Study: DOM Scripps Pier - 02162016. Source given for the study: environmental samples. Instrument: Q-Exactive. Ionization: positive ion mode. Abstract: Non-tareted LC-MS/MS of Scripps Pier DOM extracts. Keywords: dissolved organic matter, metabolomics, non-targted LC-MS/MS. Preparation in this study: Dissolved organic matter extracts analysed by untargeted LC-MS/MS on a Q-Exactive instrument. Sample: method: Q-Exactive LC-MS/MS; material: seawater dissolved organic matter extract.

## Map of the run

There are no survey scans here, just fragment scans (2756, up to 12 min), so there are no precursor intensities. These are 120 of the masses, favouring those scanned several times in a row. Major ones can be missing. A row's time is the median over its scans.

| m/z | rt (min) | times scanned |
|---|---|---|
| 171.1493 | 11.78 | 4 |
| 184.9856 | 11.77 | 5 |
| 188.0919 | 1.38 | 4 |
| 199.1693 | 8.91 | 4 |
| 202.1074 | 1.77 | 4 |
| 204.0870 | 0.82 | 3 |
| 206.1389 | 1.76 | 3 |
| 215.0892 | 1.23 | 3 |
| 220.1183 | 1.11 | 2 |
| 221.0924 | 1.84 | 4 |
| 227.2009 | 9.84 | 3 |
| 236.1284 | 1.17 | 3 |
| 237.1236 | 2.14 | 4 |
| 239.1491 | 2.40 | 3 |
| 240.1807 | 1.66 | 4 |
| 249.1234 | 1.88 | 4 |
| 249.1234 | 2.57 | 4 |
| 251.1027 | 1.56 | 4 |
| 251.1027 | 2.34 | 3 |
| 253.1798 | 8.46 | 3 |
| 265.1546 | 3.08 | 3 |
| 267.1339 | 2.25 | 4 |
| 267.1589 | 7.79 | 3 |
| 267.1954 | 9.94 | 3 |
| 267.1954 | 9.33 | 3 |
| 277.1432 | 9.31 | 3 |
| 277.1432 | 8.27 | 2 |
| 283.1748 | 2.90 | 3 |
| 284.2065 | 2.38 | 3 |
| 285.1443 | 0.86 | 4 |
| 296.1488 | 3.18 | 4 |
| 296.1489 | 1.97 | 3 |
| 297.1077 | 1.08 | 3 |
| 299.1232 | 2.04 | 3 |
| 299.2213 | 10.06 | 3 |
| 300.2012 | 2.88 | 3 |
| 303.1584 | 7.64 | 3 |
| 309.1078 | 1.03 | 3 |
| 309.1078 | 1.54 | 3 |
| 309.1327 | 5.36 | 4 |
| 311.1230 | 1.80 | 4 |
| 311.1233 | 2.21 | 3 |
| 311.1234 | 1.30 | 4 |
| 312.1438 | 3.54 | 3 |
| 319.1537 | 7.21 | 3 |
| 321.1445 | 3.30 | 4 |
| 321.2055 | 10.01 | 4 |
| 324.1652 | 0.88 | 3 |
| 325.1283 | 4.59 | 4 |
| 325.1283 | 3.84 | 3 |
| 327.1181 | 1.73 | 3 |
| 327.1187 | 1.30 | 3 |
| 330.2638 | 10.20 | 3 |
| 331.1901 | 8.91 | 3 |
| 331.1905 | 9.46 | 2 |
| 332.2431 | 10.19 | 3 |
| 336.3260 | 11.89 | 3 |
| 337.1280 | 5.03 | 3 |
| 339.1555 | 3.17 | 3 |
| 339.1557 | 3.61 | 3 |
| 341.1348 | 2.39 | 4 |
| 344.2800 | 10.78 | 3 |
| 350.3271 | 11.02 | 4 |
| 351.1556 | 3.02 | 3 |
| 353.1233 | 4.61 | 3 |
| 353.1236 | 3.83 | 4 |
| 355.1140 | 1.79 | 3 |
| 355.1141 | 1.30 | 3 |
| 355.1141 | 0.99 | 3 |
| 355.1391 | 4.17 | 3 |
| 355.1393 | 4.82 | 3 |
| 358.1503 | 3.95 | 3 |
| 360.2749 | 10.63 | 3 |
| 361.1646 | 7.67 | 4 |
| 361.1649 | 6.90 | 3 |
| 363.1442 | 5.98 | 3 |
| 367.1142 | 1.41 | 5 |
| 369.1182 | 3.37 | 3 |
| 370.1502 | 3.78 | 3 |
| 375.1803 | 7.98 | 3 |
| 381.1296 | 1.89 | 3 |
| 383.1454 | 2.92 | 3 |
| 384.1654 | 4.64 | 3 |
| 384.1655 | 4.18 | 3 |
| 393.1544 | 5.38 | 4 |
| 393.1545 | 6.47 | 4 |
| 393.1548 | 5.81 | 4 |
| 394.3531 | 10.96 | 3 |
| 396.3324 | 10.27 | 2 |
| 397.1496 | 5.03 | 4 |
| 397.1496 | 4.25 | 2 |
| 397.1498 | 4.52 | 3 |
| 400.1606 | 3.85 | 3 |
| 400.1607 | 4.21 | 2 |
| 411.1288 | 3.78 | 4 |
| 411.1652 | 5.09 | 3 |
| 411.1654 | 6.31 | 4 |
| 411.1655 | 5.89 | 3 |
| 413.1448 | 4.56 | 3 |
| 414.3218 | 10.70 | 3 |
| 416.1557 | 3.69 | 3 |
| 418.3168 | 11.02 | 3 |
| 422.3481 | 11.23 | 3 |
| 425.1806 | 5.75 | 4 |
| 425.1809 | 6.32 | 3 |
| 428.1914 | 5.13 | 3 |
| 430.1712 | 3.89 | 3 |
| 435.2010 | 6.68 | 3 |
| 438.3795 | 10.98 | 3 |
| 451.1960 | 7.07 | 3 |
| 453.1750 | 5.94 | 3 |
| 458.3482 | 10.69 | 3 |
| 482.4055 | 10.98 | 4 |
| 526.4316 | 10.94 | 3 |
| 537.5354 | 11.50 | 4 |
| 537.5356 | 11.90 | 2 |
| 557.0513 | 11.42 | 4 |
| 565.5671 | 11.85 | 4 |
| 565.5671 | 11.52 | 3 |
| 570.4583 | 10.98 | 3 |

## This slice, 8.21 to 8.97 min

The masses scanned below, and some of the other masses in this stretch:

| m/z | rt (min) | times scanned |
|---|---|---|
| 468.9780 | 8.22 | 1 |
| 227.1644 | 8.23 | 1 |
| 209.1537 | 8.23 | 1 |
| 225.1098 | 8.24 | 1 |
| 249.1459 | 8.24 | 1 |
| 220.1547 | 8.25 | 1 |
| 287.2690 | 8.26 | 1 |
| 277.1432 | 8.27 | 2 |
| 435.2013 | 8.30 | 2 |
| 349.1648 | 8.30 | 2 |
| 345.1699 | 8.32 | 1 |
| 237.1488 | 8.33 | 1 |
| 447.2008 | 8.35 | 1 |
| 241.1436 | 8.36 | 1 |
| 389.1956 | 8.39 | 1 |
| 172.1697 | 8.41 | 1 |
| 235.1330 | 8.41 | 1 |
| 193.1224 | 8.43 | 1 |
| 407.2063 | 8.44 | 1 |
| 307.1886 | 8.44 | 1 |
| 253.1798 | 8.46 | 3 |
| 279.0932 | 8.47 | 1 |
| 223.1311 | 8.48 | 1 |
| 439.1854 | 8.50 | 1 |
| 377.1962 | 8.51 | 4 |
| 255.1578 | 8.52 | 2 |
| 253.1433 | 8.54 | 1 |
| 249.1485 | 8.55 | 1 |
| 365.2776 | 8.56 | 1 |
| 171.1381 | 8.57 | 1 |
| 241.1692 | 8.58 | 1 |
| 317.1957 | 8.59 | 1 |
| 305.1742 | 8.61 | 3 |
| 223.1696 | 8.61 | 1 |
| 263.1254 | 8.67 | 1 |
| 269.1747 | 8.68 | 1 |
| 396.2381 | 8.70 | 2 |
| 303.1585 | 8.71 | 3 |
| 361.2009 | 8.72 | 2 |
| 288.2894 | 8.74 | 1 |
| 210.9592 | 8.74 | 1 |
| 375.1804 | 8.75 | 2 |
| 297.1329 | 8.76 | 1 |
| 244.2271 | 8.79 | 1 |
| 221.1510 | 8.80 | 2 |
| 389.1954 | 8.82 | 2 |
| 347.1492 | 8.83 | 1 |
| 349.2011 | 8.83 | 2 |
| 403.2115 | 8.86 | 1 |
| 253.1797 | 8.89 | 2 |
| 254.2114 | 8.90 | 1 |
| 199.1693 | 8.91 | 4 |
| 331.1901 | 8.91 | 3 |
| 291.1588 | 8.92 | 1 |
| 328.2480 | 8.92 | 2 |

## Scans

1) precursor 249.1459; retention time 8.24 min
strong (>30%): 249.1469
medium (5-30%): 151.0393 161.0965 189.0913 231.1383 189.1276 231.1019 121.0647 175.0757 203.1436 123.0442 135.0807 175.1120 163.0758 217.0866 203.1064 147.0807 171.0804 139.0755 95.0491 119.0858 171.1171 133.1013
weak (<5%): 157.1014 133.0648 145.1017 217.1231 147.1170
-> Ion C13H22NaO3+, likely [M+Na]+ of C13H22O3; structure open. Another ion of the same compound would help confirm this. Estimated probability 0.82.
Peak formulas, by exact mass:
  95.0491 C6H7O+ (loss of C7H15NaO2)
  119.0858 C9H11+
  121.0647 C8H9O+
  123.0442 C7H7O2+
  133.0648 C9H9O+
  133.1013 C10H13+
  135.0807 C9H11O+
  139.0755 C8H11O2+ (loss of C5H11NaO)
  145.1017 C11H13+
  147.0807 C10H11O+
  147.1170 C11H15+
  157.1014 C12H13+
  161.0965 C11H13O+
  171.1171 C13H15+
  175.1120 C12H15O+
  189.1276 C13H17O+
  249.1469 precursor

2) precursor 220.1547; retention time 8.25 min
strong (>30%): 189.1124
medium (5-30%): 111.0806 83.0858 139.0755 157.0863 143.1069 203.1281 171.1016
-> Ion C10H22NO4+, likely [M+NH4]+ of C10H18O4; structure open. Estimated probability 0.99. Likely class: Fatty Acyls.
Ranked candidates for C10H18O4 [M+NH4]+:
  Dimethyl suberate, COC(=O)CCCCCCC(=O)OC, p=43%
  COC(=O)CCCCCCCC(=O)O, p=4%
  Sebacic acid, O=C(O)CCCCCCCCC(=O)O, p=3%
  something else, p=50%
Peak formulas, by exact mass:
  83.0858 C6H11+ (loss of C4H11NO4)
  111.0806 C7H11O+
  139.0755 C8H11O2+
  143.1069 C8H15O2+ (loss of C2H7NO2)
  157.0863 C8H13O3+
  171.1016 C9H15O3+
  189.1124 C9H17O4+ (loss of CH5N)
  203.1281 C10H19O4+ (loss of NH3)

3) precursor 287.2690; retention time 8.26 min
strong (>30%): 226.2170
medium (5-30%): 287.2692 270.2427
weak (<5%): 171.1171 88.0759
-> Ion C16H35N2O2+, likely [M+H]+ of C16H34N2O2; structure open. Estimated probability 0.99.
Ranked candidates for C16H34N2O2 [M+H]+:
  N-[2-(2-hydroxyethylamino)ethyl]dodecanamide, CCCCCCCCCCCC(=O)NCCNCCO, p=46%
  something else, p=54%
Peak formulas, by exact mass:
  226.2170 C14H28NO+ (loss of C2H7NO)
  270.2427 C16H32NO2+ (loss of NH3)
  287.2692 precursor

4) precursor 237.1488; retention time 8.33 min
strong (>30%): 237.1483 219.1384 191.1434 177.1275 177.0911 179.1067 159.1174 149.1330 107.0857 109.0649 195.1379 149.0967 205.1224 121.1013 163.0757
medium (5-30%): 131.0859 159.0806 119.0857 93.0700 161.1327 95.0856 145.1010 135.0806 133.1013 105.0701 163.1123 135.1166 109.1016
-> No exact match. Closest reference: Walleminone, C=C1CC(O)C(O)C(C)C(=O)CC2C1CC2(C)C ([M+H-H2O]+ 235.1693), shifted by +1.9793 (+O -CH2). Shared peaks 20, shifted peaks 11. That gives C14H21O3+. The scaffold is a hypothesis.
Peak formulas, by exact mass:
  93.0700 C7H9+ (loss of C7H12O3)
  95.0856 C7H11+ (loss of C7H10O3)
  105.0701 C8H9+ (loss of C6H12O3)
  107.0857 C8H11+ (loss of C6H10O3)
  109.0649 C7H9O+ (loss of C7H12O2)
  109.1016 C8H13+ (loss of C6H8O3)
  119.0857 C9H11+ (loss of C5H10O3)
  121.1013 C9H13+ (loss of C5H8O3)
  131.0859 C10H11+ (loss of C4H10O3)
  133.1013 C10H13+ (loss of C4H8O3)
  135.0806 C9H11O+ (loss of C5H10O2)
  135.1166 C10H15+ (loss of C4H6O3)
  145.1010 C11H13+ (loss of C3H8O3)
  149.0967 C10H13O+ (loss of C4H8O2)
  159.0806 C11H11O+
  159.1174 C12H15+ (loss of C2H6O3)
  161.1327 C12H17+ (loss of C2H4O3)
  163.0757 C10H11O2+ (loss of C4H10O)
  163.1123 C11H15O+ (loss of C3H6O2)
  177.0911 C11H13O2+ (loss of C3H8O)
  177.1275 C12H17O+ (loss of C2H4O2)
  179.1067 C11H15O2+ (loss of C3H6O)
  191.1434 C13H19O+ (loss of CH2O2)
  219.1384 C14H19O2+ (loss of H2O)
  237.1483 precursor

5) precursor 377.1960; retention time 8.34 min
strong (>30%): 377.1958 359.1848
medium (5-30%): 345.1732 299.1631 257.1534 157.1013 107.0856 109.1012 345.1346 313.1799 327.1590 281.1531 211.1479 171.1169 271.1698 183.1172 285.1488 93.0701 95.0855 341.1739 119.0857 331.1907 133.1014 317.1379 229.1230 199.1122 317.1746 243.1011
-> Ion C21H29O6+, likely [M+H]+ of C21H28O6; structure open. Estimated probability 0.83. Likely class: Prenol lipids.
Ranked candidates for C21H28O6 [M+H]+:
  picrasin B, COC1=C(C)C2CC(=O)OC3CC4C(C)CC(O)C(=O)C4(C)C(C1=O)C32C, p=24%
  12alpha-Hydroxy-13,18-dehydroparain, C=C1C(O)C(O)C2C3(C)C(=O)C(OC)=CC(C)C3CC3OC(=O)CC1C32C, p=7%
  something else, p=69%
Peak formulas, by exact mass:
  93.0701 C7H9+
  95.0855 C7H11+
  107.0856 C8H11+
  109.1012 C8H13+
  119.0857 C9H11+
  133.1014 C10H13+
  157.1013 C12H13+
  171.1169 C13H15+
  183.1172 C14H15+ (loss of C7H14O6)
  199.1122 C14H15O+ (loss of C7H14O5)
  211.1479 C16H19+ (loss of C5H10O6)
  229.1230 C15H17O2+ (loss of C6H12O4)
  243.1011 C15H15O3+ (loss of C6H14O3)
  257.1534 C17H21O2+ (loss of C4H8O4)
  271.1698 C18H23O2+ (loss of C3H6O4)
  281.1531 C19H21O2+
  285.1488 C18H21O3+ (loss of C3H8O3)
  313.1799 C20H25O3+ (loss of CH2O2 + H2O)
  317.1379 C18H21O5+ (loss of C3H8O)
  317.1746 C19H25O4+ (loss of C2H4O2)
  327.1590 C20H23O4+
  331.1907 C20H27O4+ (loss of CH2O2)
  341.1739 C21H25O4+ (loss of 2 H2O)
  359.1848 C21H27O5+ (loss of H2O)
  377.1958 precursor

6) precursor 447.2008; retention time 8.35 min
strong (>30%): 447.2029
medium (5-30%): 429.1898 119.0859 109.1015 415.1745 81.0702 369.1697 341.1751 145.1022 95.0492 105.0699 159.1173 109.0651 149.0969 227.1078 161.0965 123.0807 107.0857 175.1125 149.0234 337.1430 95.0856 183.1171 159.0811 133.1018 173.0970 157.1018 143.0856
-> Ion formula probably C24H31O8+. Estimated probability 0.80.
Peak formulas, by exact mass:
  81.0702 C6H9+
  95.0492 C6H7O+
  95.0856 C7H11+
  105.0699 C8H9+
  107.0857 C8H11+
  109.0651 C7H9O+
  109.1015 C8H13+
  119.0859 C9H11+
  123.0807 C8H11O+
  133.1018 C10H13+
  143.0856 C11H11+
  145.1022 C11H13+
  149.0234 C8H5O3+
  149.0969 C10H13O+
  157.1018 C12H13+
  159.0811 C11H11O+
  159.1173 C12H15+
  161.0965 C11H13O+
  173.0970 C12H13O+
  175.1125 C12H15O+
  183.1171 C14H15+
  227.1078 C15H15O2+
  337.1430 C21H21O4+
  341.1751 C21H25O4+ (loss of C3H6O4)
  369.1697 C22H25O5+ (loss of C2H6O3)
  415.1745 C23H27O7+ (loss of CH4O)
  429.1898 C24H29O7+ (loss of H2O)
  447.2029 precursor

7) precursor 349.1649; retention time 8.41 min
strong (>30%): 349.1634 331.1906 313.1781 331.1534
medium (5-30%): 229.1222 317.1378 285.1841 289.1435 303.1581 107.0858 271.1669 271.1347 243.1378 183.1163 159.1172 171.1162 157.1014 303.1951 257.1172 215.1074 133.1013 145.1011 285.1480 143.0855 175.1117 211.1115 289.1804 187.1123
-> Ion formula C19H25O6+; adduct and structure open. Estimated probability 1.00.
Peak formulas, by exact mass:
  107.0858 C8H11+
  133.1013 C10H13+
  143.0855 C11H11+
  145.1011 C11H13+
  157.1014 C12H13+ (loss of C7H12O6)
  159.1172 C12H15+ (loss of C7H10O6)
  171.1162 C13H15+ (loss of C6H10O6)
  175.1117 C12H15O+ (loss of C7H10O5)
  183.1163 C14H15+ (loss of C5H10O6)
  187.1123 C13H15O+ (loss of C6H10O5)
  211.1115 C15H15O+ (loss of C4H10O5)
  215.1074 C14H15O2+ (loss of C5H10O4)
  229.1222 C15H17O2+ (loss of C4H8O4)
  243.1378 C16H19O2+ (loss of C3H6O4)
  257.1172 C16H17O3+ (loss of C3H8O3)
  285.1480 C18H21O3+ (loss of CH2O2 + H2O)
  289.1435 C17H21O4+ (loss of C2H4O2)
  317.1378 C18H21O5+ (loss of CH4O)
  331.1534 C19H23O5+ (loss of H2O)
  349.1634 precursor

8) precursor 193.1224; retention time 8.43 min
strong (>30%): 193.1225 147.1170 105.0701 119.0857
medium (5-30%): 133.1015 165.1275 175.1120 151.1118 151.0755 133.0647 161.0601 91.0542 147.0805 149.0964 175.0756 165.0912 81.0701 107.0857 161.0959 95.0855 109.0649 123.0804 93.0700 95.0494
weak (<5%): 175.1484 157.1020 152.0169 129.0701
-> Ion formula C12H17O2+; adduct and structure open. Estimated probability 1.00.
Peak formulas, by exact mass:
  81.0701 C6H9+ (loss of C6H8O2)
  91.0542 C7H7+ (loss of C5H10O2)
  93.0700 C7H9+ (loss of C5H8O2)
  95.0494 C6H7O+ (loss of C6H10O)
  95.0855 C7H11+ (loss of C5H6O2)
  105.0701 C8H9+ (loss of C4H8O2)
  107.0857 C8H11+ (loss of C4H6O2)
  109.0649 C7H9O+ (loss of C5H8O)
  119.0857 C9H11+ (loss of C3H6O2)
  123.0804 C8H11O+ (loss of C4H6O)
  129.0701 C10H9+
  133.0647 C9H9O+ (loss of C3H8O)
  133.1015 C10H13+ (loss of C2H4O2)
  147.0805 C10H11O+ (loss of C2H6O)
  147.1170 C11H15+ (loss of CH2O2)
  149.0964 C10H13O+ (loss of C2H4O)
  151.0755 C9H11O2+ (loss of C3H6)
  151.1118 C10H15O+ (loss of C2H2O)
  157.1020 C12H13+ (loss of 2 H2O)
  161.0959 C11H13O+ (loss of CH4O)
  165.0912 C10H13O2+ (loss of C2H4)
  165.1275 C11H17O+ (loss of CO)
  175.1120 C12H15O+ (loss of H2O)
  193.1225 precursor

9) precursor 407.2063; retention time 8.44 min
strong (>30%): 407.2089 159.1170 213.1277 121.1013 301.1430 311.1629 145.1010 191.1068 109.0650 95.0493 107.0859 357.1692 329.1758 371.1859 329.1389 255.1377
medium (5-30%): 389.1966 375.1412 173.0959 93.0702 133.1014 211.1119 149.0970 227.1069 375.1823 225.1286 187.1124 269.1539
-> Ion C22H31O7+, likely [M+H]+ of C22H30O7; structure open. Estimated probability 0.87. Likely class: Prenol lipids.
Ranked candidates for C22H30O7 [M+H]+:
  COC1=C(C)C2(O)CC(=O)OC3CC4C(C)CC(O)C(=O)C4(C)C(C)(C1=O)C32C, p=7%
  Picrasin E, COC1=CC(C)C2CC3OC(=O)CC4(O)C(C)C5OCOC5C(C2(C)C1=O)C34C, p=4%
  COC1=CC(C)C2CC3OC(=O)CC4C(C)(O)C5OCOC5C(C2(C)C1=O)C34C, p=4%
  something else, p=85%
Peak formulas, by exact mass:
  93.0702 C7H9+
  95.0493 C6H7O+
  107.0859 C8H11+
  109.0650 C7H9O+
  121.1013 C9H13+
  133.1014 C10H13+
  145.1010 C11H13+
  149.0970 C10H13O+
  159.1170 C12H15+
  173.0959 C12H13O+
  187.1124 C13H15O+
  191.1068 C12H15O2+
  211.1119 C15H15O+ (loss of C7H16O6)
  213.1277 C15H17O+ (loss of C7H14O6)
  225.1286 C16H17O+ (loss of C6H14O6)
  227.1069 C15H15O2+ (loss of C7H16O5)
  255.1377 C17H19O2+ (loss of C5H12O5)
  269.1539 C18H21O2+ (loss of C4H10O5)
  301.1430 C18H21O4+ (loss of C4H10O3)
  329.1389 C19H21O5+
  329.1758 C20H25O4+ (loss of C2H6O3)
  357.1692 C21H25O5+
  371.1859 C22H27O5+ (loss of 2 H2O)
  375.1823 C21H27O6+ (loss of CH4O)
  389.1966 C22H29O6+ (loss of H2O)
  407.2089 precursor

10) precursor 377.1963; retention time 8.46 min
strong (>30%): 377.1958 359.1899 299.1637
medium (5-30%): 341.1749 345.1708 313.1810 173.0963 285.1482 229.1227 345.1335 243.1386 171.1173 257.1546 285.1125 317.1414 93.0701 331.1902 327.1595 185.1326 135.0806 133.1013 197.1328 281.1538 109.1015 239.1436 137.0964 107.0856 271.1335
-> Ion C21H29O6+, likely [M+H]+ of C21H28O6; structure open. Estimated probability 0.91. Likely class: Prenol lipids.
Ranked candidates for C21H28O6 [M+H]+:
  12alpha-Hydroxy-13,18-dehydroparain, C=C1C(O)C(O)C2C3(C)C(=O)C(OC)=CC(C)C3CC3OC(=O)CC1C32C, p=16%
  picrasin B, COC1=C(C)C2CC(=O)OC3CC4C(C)CC(O)C(=O)C4(C)C(C1=O)C32C, p=16%
  something else, p=68%
Peak formulas, by exact mass:
  93.0701 C7H9+
  107.0856 C8H11+
  109.1015 C8H13+
  133.1013 C10H13+
  135.0806 C9H11O+
  137.0964 C9H13O+
  171.1173 C13H15+
  173.0963 C12H13O+
  185.1326 C14H17+ (loss of C7H12O6)
  197.1328 C15H17+ (loss of C6H12O6)
  229.1227 C15H17O2+ (loss of C6H12O4)
  239.1436 C17H19O+ (loss of C4H10O5)
  243.1386 C16H19O2+ (loss of C5H10O4)
  257.1546 C17H21O2+ (loss of C4H8O4)
  271.1335 C17H19O3+ (loss of C4H10O3)
  281.1538 C19H21O2+
  285.1482 C18H21O3+ (loss of C3H8O3)
  299.1637 C19H23O3+ (loss of C2H6O3)
  313.1810 C20H25O3+ (loss of CH2O2 + H2O)
  327.1595 C20H23O4+
  331.1902 C20H27O4+ (loss of CH2O2)
  341.1749 C21H25O4+ (loss of 2 H2O)
  345.1708 C20H25O5+ (loss of CH4O)
  377.1958 precursor

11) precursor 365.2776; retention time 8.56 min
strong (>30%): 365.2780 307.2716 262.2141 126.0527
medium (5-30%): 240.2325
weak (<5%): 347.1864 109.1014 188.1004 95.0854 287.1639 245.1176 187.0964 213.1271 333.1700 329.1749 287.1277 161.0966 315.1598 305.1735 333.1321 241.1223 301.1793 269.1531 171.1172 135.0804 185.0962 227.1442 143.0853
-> [M+Na]+ of C19H38N2O3: Lauramidopropyl betaine, CCCCCCCCCCCC(=O)NCCC[N+](C)(C)CC(=O)[O-], or an isomer much like it. Estimated probability 0.91. Likely class: Carboxylic acids and derivatives.
Peak formulas, by exact mass:
  109.1014 C8H13+
  126.0527 C4H9NNaO2+
  240.2325 C15H30NO+ (loss of C4H8NNaO2)
  262.2141 C15H29NNaO+ (loss of C4H9NO2)
  307.2716 C17H36N2NaO+ (loss of C2H2O2)
  365.2780 precursor

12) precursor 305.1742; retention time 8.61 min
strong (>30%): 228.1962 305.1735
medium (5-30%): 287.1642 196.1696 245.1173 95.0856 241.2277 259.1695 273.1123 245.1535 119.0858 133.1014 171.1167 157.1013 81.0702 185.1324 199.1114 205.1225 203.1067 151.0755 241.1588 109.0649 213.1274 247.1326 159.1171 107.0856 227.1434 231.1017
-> Ion formula C18H25O4+; adduct and structure open. Some main peaks are unassigned, so the spectrum may be mixed.

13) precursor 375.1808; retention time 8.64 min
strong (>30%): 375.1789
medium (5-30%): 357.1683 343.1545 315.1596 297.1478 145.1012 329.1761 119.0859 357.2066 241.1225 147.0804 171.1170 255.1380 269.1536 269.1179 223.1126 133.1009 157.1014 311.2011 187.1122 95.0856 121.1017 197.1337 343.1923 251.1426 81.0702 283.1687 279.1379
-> Ion formula C21H27O6+; adduct and structure open. Estimated probability 0.99.
Peak formulas, by exact mass:
  81.0702 C6H9+
  95.0856 C7H11+
  119.0859 C9H11+
  121.1017 C9H13+
  133.1009 C10H13+
  145.1012 C11H13+
  147.0804 C10H11O+
  157.1014 C12H13+
  171.1170 C13H15+
  187.1122 C13H15O+ (loss of C8H12O5)
  197.1337 C15H17+ (loss of C6H10O6)
  223.1126 C16H15O+ (loss of C5H12O5)
  241.1225 C16H17O2+ (loss of C5H10O4)
  251.1426 C18H19O+ (loss of C3H8O5)
  255.1380 C17H19O2+ (loss of C4H8O4)
  269.1179 C17H17O3+ (loss of C4H10O3)
  269.1536 C18H21O2+ (loss of C3H6O4)
  279.1379 C19H19O2+
  283.1687 C19H23O2+ (loss of C2H4O4)
  297.1478 C19H21O3+ (loss of C2H6O3)
  315.1596 C19H23O4+ (loss of C2H4O2)
  329.1761 C20H25O4+ (loss of CH2O2)
  343.1545 C20H23O5+ (loss of CH4O)
  375.1789 precursor

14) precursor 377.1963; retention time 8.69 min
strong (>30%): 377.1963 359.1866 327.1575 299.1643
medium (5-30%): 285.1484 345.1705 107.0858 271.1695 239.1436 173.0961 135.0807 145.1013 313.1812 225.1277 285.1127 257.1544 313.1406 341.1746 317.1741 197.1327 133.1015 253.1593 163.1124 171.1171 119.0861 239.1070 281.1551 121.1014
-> Ion C21H29O6+, likely [M+H]+ of C21H28O6; structure open. Estimated probability 0.84. Likely class: Prenol lipids.
Peak formulas, by exact mass:
  107.0858 C8H11+
  119.0861 C9H11+
  121.1014 C9H13+
  133.1015 C10H13+
  135.0807 C9H11O+
  145.1013 C11H13+
  163.1124 C11H15O+
  171.1171 C13H15+
  173.0961 C12H13O+
  197.1327 C15H17+ (loss of C6H12O6)
  225.1277 C16H17O+ (loss of C5H12O5)
  239.1436 C17H19O+ (loss of C4H10O5)
  253.1593 C18H21O+ (loss of C3H8O5)
  257.1544 C17H21O2+ (loss of C4H8O4)
  271.1695 C18H23O2+ (loss of C3H6O4)
  281.1551 C19H21O2+
  285.1484 C18H21O3+ (loss of C3H8O3)
  299.1643 C19H23O3+ (loss of C2H6O3)
  313.1812 C20H25O3+ (loss of CH2O2 + H2O)
  317.1741 C19H25O4+ (loss of C2H4O2)
  341.1746 C21H25O4+ (loss of 2 H2O)
  345.1705 C20H25O5+ (loss of CH4O)
  359.1866 C21H27O5+ (loss of H2O)
  377.1963 precursor

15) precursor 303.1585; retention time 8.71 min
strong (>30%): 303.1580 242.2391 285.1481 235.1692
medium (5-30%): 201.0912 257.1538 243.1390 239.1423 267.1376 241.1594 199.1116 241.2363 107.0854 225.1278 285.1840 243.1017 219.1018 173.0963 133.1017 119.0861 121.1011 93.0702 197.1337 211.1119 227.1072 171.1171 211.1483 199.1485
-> Ion formula probably C18H23O4+. Estimated probability 0.85.
Peak formulas, by exact mass:
  93.0702 C7H9+
  107.0854 C8H11+ (loss of C10H12O4)
  119.0861 C9H11+ (loss of C9H12O4)
  121.1011 C9H13+ (loss of C9H10O4)
  133.1017 C10H13+ (loss of C8H10O4)
  171.1171 C13H15+ (loss of C5H8O4)
  173.0963 C12H13O+ (loss of C6H10O3)
  197.1337 C15H17+ (loss of C3H6O4)
  199.1116 C14H15O+ (loss of C4H8O3)
  199.1485 C15H19+ (loss of C3H4O4)
  201.0912 C13H13O2+ (loss of C5H10O2)
  211.1119 C15H15O+ (loss of C3H8O3)
  211.1483 C16H19+ (loss of C2H4O4)
  219.1018 C13H15O3+ (loss of C5H8O)
  225.1278 C16H17O+ (loss of C2H6O3)
  227.1072 C15H15O2+ (loss of C3H8O2)
  241.1594 C17H21O+ (loss of CH2O3)
  243.1017 C15H15O3+ (loss of C3H8O)
  243.1390 C16H19O2+ (loss of C2H4O2)
  257.1538 C17H21O2+ (loss of CH2O2)
  267.1376 C18H19O2+ (loss of 2 H2O)
  285.1481 C18H21O3+ (loss of H2O)
  303.1580 precursor

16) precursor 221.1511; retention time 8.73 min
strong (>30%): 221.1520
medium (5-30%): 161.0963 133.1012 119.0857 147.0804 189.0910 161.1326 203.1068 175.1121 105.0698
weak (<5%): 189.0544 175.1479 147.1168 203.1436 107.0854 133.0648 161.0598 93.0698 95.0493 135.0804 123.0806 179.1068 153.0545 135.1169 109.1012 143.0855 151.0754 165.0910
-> Ion C12H22NaO2+, likely [M+Na]+ of C12H22O2; structure open.

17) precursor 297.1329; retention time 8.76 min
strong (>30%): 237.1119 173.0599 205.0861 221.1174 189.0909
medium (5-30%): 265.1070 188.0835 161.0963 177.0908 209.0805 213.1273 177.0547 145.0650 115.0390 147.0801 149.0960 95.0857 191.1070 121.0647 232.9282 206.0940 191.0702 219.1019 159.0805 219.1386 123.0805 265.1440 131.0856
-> Ion C15H21O6+, likely [M+H]+ of C15H20O6; structure open. Estimated probability 0.90.
Peak formulas, by exact mass:
  95.0857 C7H11+
  115.0390 C5H7O3+ (loss of C10H14O3)
  121.0647 C8H9O+ (loss of C7H12O5)
  123.0805 C8H11O+ (loss of C7H10O5)
  131.0856 C10H11+ (loss of C5H10O6)
  145.0650 C10H9O+ (loss of C5H12O5)
  147.0801 C10H11O+ (loss of C5H10O5)
  149.0960 C10H13O+ (loss of C5H8O5)
  159.0805 C11H11O+ (loss of C4H10O5)
  161.0963 C11H13O+ (loss of C4H8O5)
  177.0547 C10H9O3+ (loss of C5H12O3)
  177.0908 C11H13O2+ (loss of C4H8O4)
  188.0835 C12H12O2+•
  189.0909 C12H13O2+ (loss of C3H8O4)
  191.0702 C11H11O3+ (loss of C4H10O3)
  191.1070 C12H15O2+ (loss of C3H6O4)
  205.0861 C12H13O3+ (loss of C3H8O3)
  209.0805 C11H13O4+ (loss of C4H8O2)
  219.1019 C13H15O3+ (loss of C2H6O3)
  219.1386 C14H19O2+ (loss of CH2O4)
  221.1174 C13H17O3+ (loss of C2H4O3)
  237.1119 C13H17O4+ (loss of C2H4O2)
  265.1070 C14H17O5+ (loss of CH4O)

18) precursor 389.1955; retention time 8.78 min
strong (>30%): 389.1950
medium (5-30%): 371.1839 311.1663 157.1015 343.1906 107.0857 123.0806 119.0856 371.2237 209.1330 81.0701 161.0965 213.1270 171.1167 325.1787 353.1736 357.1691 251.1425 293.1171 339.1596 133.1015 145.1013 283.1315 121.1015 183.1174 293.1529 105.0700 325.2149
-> Ion formula C22H29O6+; adduct and structure open. Estimated probability 1.00.
Peak formulas, by exact mass:
  81.0701 C6H9+
  105.0700 C8H9+
  107.0857 C8H11+
  119.0856 C9H11+
  121.1015 C9H13+
  123.0806 C8H11O+
  133.1015 C10H13+
  145.1013 C11H13+
  157.1015 C12H13+
  161.0965 C11H13O+
  171.1167 C13H15+
  183.1174 C14H15+
  209.1330 C16H17+ (loss of C6H12O6)
  213.1270 C15H17O+ (loss of C7H12O5)
  251.1425 C18H19O+ (loss of C4H10O5)
  293.1171 C19H17O3+
  293.1529 C20H21O2+
  339.1596 C21H23O4+
  343.1906 C21H27O4+ (loss of CH2O2)
  357.1691 C21H25O5+ (loss of CH4O)
  389.1950 precursor

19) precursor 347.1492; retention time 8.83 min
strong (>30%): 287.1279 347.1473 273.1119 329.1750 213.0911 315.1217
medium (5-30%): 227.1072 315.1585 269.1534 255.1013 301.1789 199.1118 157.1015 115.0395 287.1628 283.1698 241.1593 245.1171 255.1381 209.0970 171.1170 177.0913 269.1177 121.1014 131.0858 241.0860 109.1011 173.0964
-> Neutral losses: C2H4O2 to 287.1279, C6H8O6 to 171.1170. By mass alone: 171.1170 C13H15+, 157.1015 C12H13+, 131.0858 C10H11+, 121.1014 C9H13+, 115.0395 C5H7O3+, 109.1011 C8H13+. Formula: undetermined. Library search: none.

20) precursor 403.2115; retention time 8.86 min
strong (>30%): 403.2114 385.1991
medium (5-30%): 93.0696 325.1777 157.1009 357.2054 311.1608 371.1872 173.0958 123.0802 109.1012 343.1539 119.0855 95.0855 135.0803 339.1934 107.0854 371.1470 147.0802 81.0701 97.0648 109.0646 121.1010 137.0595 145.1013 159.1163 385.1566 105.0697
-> Ion formula C23H31O6+; adduct and structure open. Estimated probability 1.00.
Ranked candidates for C23H30O6 [M+H]+:
  Cortisone acetate, CC(=O)OCC(=O)C1(O)CCC2C3CCC4=CC(=O)CCC4(C)C3C(=O)CC21C, p=12%
  something else, p=88%
Peak formulas, by exact mass:
  81.0701 C6H9+
  93.0696 C7H9+
  95.0855 C7H11+
  97.0648 C6H9O+
  105.0697 C8H9+
  107.0854 C8H11+
  109.0646 C7H9O+
  109.1012 C8H13+
  119.0855 C9H11+
  121.1010 C9H13+
  123.0802 C8H11O+
  135.0803 C9H11O+
  137.0595 C8H9O2+
  145.1013 C11H13+
  147.0802 C10H11O+
  157.1009 C12H13+
  159.1163 C12H15+
  173.0958 C12H13O+
  343.1539 C20H23O5+ (loss of C3H8O)
  357.2054 C22H29O4+ (loss of CH2O2)
  371.1872 C22H27O5+ (loss of CH4O)
  403.2114 precursor

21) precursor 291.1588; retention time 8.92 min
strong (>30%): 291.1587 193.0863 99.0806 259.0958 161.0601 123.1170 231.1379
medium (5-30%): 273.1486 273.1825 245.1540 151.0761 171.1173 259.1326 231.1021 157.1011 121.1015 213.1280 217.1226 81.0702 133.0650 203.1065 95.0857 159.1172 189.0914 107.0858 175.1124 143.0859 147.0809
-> Ion formula C17H23O4+; adduct and structure open. Estimated probability 1.00.
Peak formulas, by exact mass:
  81.0702 C6H9+
  95.0857 C7H11+ (loss of C10H12O4)
  99.0806 C6H11O+ (loss of C11H12O3)
  107.0858 C8H11+ (loss of C9H12O4)
  121.1015 C9H13+ (loss of C8H10O4)
  123.1170 C9H15+ (loss of C8H8O4)
  133.0650 C9H9O+ (loss of C8H14O3)
  143.0859 C11H11+ (loss of C6H12O4)
  147.0809 C10H11O+ (loss of C7H12O3)
  151.0761 C9H11O2+ (loss of C8H12O2)
  157.1011 C12H13+ (loss of C5H10O4)
  159.1172 C12H15+ (loss of C5H8O4)
  161.0601 C10H9O2+ (loss of C7H14O2)
  171.1173 C13H15+ (loss of C4H8O4)
  175.1124 C12H15O+ (loss of C5H8O3)
  189.0914 C12H13O2+ (loss of C5H10O2)
  193.0863 C11H13O3+ (loss of C6H10O)
  203.1065 C13H15O2+ (loss of C4H8O2)
  213.1280 C15H17O+ (loss of C2H6O3)
  217.1226 C14H17O2+ (loss of C3H6O2)
  231.1021 C14H15O3+ (loss of C3H8O)
  231.1379 C15H19O2+ (loss of C2H4O2)
  245.1540 C16H21O2+ (loss of CH2O2)
  259.1326 C16H19O3+ (loss of CH4O)
  273.1486 C17H21O3+ (loss of H2O)
  291.1587 precursor

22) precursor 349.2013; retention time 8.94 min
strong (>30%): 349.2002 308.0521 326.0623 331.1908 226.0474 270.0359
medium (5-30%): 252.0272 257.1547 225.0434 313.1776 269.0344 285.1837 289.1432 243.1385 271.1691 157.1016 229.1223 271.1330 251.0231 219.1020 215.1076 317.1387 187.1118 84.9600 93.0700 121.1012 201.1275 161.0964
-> Ion C20H29O5+, likely [M+H]+ of C20H28O5; structure open. Estimated probability 0.81.
Peak formulas, by exact mass:
  93.0700 C7H9+
  121.1012 C9H13+
  157.1016 C12H13+ (loss of C8H16O5)
  161.0964 C11H13O+ (loss of C9H16O4)
  187.1118 C13H15O+ (loss of C7H14O4)
  201.1275 C14H17O+ (loss of C6H12O4)
  215.1076 C14H15O2+ (loss of C6H14O3)
  219.1020 C13H15O3+ (loss of C7H14O2)
  229.1223 C15H17O2+ (loss of C5H12O3)
  243.1385 C16H19O2+ (loss of C4H10O3)
  257.1547 C17H21O2+ (loss of C3H8O3)
  271.1330 C17H19O3+
  271.1691 C18H23O2+ (loss of C2H6O3)
  289.1432 C17H21O4+ (loss of C3H8O)
  331.1908 C20H27O4+ (loss of H2O)
  349.2002 precursor

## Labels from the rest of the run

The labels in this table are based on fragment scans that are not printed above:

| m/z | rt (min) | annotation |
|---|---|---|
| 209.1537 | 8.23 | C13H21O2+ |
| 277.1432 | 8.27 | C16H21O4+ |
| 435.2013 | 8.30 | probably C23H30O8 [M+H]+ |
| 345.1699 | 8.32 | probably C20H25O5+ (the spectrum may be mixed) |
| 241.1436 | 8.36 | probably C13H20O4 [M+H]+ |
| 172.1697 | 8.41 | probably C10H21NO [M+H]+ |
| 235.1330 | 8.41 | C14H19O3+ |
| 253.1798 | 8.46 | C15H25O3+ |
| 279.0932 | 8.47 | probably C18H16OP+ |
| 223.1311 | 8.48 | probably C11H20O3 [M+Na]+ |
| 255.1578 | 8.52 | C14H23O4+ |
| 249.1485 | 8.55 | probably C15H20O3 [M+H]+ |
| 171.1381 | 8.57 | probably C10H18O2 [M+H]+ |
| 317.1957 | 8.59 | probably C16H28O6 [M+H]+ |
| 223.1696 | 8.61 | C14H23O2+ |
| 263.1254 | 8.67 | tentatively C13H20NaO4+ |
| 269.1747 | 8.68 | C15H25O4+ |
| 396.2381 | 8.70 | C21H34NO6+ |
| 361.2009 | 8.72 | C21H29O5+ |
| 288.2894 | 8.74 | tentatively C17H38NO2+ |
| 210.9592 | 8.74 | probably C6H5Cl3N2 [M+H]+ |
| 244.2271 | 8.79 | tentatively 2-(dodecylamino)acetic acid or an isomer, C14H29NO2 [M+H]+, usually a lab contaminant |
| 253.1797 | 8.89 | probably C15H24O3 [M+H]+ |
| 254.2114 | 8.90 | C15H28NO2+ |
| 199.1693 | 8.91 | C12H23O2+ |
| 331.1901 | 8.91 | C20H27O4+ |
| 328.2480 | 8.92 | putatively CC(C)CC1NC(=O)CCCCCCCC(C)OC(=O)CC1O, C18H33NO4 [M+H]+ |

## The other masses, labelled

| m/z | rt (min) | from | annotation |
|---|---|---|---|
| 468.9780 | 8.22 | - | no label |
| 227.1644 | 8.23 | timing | probably [M+H]+ of the molecule that gives 249.1459 (C13H22O3) |
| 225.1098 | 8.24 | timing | probably [M+Na]+ of the molecule that gives 220.1547 (C10H18O4) |
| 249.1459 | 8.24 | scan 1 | probably C13H22O3 [M+Na]+ |
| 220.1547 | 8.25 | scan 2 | probably C10H18O4 [M+NH4]+ |
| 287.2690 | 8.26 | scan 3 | probably C16H34N2O2 [M+H]+ |
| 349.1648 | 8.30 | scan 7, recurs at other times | C19H25O6+ (perhaps background, or a peak's tail) |
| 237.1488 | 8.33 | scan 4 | C14H21O3+ |
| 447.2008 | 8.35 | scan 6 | tentatively C24H31O8+ |
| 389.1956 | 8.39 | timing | probably [M+H-H2O]+ of the molecule that gives 407.2063 (C22H30O7) |
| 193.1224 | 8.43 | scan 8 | C12H17O2+ |
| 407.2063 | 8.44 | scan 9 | probably C22H30O7 [M+H]+ |
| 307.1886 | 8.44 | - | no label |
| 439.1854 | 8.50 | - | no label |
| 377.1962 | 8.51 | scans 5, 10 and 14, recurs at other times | probably C21H28O6 [M+H]+ (perhaps background, or a peak's tail) |
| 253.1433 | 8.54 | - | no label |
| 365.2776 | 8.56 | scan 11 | Lauramidopropyl betaine or an isomer, C19H38N2O3 [M+Na]+, usually a lab contaminant |
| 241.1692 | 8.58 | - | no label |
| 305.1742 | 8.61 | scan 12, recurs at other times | probably C18H25O4+ (the spectrum may be mixed) (perhaps background, or a peak's tail) |
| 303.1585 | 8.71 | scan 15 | tentatively C18H23O4+ |
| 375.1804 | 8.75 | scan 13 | C21H27O6+ |
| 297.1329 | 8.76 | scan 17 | probably C15H20O6 [M+H]+ |
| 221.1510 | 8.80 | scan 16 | probably C12H22O2 [M+Na]+ |
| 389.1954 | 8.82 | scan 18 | C22H29O6+ |
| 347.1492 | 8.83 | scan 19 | no label |
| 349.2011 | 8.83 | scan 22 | probably C20H28O5 [M+H]+ |
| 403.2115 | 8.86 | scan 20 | C23H31O6+ |
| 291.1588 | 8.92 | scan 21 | C17H23O4+ |

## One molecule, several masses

- At 8.24 min, 2 masses probably come from one molecule, C13H22O3: 249.1459 [M+Na]+ and 227.1644 [M+H]+.
- At 8.25 min, 2 masses probably come from one molecule, C10H18O4: 220.1547 [M+NH4]+ and 225.1098 [M+Na]+.
- At 8.44 min, 2 masses probably come from one molecule, C22H30O7: 407.2063 [M+H]+ and 389.1956 [M+H-H2O]+.